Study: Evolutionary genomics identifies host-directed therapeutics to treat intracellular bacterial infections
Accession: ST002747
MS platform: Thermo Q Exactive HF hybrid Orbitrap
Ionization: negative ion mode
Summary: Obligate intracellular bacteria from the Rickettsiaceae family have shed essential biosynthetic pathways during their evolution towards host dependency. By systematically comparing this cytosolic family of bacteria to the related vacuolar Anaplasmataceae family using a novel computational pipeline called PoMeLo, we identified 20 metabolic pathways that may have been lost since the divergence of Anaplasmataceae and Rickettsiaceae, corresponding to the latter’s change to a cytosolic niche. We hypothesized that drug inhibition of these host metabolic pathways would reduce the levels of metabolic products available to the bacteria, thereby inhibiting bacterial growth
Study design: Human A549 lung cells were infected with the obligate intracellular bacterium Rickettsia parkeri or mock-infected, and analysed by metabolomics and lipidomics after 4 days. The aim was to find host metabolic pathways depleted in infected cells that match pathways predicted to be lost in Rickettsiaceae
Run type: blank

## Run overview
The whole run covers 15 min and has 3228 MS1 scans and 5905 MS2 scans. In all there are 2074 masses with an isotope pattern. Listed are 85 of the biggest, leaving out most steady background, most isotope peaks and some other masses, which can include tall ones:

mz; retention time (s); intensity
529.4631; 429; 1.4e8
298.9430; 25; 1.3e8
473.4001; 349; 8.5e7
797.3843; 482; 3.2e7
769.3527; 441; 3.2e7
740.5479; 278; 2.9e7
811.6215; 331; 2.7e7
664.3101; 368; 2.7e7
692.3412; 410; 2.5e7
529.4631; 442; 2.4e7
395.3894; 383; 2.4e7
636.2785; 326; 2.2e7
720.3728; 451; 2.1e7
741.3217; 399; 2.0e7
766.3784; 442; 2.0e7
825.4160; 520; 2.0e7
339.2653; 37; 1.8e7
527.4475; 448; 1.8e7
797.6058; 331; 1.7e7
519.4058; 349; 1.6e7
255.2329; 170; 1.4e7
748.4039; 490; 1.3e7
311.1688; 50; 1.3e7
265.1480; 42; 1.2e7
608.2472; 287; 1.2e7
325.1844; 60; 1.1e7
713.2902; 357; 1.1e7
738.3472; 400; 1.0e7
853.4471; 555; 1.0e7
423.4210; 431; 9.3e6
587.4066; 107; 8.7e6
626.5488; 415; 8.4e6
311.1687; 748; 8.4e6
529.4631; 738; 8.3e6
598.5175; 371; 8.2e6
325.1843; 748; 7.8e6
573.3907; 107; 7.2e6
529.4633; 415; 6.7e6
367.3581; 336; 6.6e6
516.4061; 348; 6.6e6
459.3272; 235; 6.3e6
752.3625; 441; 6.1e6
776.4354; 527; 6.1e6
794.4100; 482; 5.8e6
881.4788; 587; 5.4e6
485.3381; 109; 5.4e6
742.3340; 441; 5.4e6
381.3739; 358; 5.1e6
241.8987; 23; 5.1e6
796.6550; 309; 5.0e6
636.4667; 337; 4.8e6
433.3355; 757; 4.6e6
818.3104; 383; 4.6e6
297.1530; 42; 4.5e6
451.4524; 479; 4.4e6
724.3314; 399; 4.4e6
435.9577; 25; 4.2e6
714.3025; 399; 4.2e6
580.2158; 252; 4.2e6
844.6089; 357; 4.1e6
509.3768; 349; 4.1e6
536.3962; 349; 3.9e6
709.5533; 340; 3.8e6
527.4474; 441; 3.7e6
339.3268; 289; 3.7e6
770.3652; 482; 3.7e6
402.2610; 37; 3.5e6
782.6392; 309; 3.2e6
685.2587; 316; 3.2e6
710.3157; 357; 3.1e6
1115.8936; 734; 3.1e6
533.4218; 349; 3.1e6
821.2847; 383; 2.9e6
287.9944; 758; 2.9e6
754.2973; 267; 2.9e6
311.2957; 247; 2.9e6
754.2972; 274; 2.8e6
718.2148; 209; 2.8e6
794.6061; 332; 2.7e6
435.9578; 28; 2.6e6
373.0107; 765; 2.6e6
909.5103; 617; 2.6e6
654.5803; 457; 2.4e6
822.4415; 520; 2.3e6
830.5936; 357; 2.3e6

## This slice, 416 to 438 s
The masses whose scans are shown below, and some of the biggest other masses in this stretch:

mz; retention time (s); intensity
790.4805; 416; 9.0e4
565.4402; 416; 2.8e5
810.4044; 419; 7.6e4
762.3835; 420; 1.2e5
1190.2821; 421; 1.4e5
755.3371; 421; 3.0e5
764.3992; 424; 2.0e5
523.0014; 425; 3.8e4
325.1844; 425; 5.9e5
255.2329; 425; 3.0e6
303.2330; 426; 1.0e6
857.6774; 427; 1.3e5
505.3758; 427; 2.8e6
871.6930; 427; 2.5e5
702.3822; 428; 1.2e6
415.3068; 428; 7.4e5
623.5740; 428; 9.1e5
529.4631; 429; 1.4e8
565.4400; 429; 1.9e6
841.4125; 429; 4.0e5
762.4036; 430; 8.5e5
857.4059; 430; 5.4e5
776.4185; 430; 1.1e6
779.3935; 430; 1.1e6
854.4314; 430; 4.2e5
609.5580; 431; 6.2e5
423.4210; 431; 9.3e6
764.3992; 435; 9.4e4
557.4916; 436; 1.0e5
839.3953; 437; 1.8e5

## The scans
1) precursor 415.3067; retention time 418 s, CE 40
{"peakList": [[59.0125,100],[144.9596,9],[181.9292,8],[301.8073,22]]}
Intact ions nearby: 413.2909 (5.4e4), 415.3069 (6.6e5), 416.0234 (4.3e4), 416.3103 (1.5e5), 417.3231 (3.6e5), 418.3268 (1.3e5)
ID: Tentative composition C23H43O6-.

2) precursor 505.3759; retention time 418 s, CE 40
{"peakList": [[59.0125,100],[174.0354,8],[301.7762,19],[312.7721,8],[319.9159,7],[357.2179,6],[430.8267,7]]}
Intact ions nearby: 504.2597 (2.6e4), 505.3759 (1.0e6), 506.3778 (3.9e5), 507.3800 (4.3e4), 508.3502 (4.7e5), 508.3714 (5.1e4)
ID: Candidate ion formulas, none certain: C28H49N4O4-, score 0.16.

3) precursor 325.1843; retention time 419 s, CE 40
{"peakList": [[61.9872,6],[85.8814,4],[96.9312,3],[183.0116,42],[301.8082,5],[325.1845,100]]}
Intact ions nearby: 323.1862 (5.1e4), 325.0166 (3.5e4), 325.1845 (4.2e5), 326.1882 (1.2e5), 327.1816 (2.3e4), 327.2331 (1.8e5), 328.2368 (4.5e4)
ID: Tentative composition C18H29O3S-. (p = 0.89).
Fragment ions: 183.0116 C8H7O3S-; 325.1845 C18H29O3S- precursor

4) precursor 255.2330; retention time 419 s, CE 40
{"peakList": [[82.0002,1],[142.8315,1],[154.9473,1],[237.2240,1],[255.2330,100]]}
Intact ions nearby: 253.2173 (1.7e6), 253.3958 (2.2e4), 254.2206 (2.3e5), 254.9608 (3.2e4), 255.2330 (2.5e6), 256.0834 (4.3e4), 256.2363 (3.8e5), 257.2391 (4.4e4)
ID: Tentative composition C16H31O2-.

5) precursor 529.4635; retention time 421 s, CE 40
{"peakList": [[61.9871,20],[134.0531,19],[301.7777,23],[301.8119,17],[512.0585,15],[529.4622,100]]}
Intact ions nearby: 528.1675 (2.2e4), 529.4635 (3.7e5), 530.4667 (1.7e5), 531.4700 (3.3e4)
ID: Tentative composition C35H61O3-. A better scan would help confirm this.

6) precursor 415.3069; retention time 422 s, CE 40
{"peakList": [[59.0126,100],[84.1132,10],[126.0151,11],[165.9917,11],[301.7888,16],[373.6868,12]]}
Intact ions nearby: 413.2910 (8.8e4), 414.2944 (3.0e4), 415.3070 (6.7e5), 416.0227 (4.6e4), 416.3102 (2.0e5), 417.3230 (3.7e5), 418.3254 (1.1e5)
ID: Tentative composition C23H43O6-. A better scan would help confirm this.

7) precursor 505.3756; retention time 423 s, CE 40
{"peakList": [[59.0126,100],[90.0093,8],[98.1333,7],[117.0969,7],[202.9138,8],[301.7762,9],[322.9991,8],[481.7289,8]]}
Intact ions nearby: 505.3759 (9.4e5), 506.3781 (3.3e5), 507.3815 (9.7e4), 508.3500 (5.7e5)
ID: Candidate ion formulas, none certain: C28H49N4O4-, score 0.19.

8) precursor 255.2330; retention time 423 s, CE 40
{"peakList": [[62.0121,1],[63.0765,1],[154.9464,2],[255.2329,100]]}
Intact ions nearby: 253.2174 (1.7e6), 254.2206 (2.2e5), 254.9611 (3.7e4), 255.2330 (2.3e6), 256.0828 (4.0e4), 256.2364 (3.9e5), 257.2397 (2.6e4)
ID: Tentative composition C16H31O2-.

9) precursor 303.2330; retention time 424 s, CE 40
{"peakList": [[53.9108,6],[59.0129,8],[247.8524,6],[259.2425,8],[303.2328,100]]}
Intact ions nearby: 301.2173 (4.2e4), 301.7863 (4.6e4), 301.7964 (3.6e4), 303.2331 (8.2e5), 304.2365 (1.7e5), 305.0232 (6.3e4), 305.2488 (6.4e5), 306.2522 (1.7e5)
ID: Likely formula C20H32O2 ([M-H]-, ion C20H31O2-). (p = 0.89).
Fragment ions: 59.0129 C2H3O2-; 259.2425 C19H31- (loss of CO2); 303.2328 C20H31O2- precursor

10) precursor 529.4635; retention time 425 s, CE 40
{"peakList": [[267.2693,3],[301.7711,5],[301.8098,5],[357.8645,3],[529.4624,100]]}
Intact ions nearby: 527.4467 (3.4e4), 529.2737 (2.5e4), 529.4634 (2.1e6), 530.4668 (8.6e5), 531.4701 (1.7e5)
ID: Tentative composition C35H61O3-. A better scan would help confirm this.

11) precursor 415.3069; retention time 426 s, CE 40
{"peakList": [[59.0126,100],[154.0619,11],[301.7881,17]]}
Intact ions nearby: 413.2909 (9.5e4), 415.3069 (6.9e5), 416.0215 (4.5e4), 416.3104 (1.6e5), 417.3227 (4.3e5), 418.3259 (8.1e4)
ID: Tentative composition C23H43O6-.

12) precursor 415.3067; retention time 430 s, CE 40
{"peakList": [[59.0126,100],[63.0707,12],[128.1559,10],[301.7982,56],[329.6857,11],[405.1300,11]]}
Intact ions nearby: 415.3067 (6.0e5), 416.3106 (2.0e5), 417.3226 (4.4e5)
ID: Tentative composition C23H43O6-. A better scan would help confirm this.

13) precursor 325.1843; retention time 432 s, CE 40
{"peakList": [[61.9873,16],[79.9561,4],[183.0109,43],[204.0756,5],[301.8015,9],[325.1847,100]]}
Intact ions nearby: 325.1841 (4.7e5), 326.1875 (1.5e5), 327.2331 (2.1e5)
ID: Tentative composition C18H29O3S-. A better scan would help confirm this.

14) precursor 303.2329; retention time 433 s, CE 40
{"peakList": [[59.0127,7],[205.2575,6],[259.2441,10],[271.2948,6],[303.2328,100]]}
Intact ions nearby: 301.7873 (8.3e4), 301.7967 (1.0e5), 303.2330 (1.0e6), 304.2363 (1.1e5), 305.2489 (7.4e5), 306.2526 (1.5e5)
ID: Likely formula C20H32O2 ([M-H]-, ion C20H31O2-).

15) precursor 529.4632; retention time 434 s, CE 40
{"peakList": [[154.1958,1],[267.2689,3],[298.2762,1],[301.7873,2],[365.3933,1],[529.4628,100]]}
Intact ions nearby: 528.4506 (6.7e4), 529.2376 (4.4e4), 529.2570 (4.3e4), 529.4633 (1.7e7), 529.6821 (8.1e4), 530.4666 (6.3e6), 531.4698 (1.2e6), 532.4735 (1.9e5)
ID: Tentative composition C35H61O3-.

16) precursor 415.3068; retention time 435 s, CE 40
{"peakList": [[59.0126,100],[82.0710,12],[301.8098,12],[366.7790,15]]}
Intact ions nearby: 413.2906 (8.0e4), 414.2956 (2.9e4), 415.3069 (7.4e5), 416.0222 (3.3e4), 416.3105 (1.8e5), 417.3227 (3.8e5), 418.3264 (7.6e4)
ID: Tentative composition C23H43O6-.

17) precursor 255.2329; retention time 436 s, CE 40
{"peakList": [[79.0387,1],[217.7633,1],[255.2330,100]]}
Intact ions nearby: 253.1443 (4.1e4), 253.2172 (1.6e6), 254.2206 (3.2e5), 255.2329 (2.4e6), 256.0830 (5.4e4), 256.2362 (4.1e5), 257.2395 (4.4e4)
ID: Tentative composition C16H31O2-. A better scan would help confirm this.

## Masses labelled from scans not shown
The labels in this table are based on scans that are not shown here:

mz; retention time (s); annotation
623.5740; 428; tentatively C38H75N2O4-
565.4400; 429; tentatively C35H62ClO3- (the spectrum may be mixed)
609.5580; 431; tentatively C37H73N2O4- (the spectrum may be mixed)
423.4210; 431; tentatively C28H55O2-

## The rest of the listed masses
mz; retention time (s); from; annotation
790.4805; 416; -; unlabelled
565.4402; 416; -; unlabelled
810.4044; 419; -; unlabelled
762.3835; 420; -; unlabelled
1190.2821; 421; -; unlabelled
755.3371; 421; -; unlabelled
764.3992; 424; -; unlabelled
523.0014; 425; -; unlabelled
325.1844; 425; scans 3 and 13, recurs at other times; tentatively C18H29O3S- (perhaps background, or a peak's tail)
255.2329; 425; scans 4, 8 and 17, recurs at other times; tentatively C16H31O2- (perhaps background, or a peak's tail)
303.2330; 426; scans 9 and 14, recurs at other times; probably C20H32O2 [M-H]- (perhaps background, or a peak's tail)
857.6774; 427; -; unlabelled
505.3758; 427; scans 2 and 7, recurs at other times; unlabelled (perhaps background, or a peak's tail)
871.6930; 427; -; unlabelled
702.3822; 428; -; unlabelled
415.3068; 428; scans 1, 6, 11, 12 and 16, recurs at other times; tentatively C23H43O6- (perhaps background, or a peak's tail)
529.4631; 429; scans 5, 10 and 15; tentatively C35H61O3-
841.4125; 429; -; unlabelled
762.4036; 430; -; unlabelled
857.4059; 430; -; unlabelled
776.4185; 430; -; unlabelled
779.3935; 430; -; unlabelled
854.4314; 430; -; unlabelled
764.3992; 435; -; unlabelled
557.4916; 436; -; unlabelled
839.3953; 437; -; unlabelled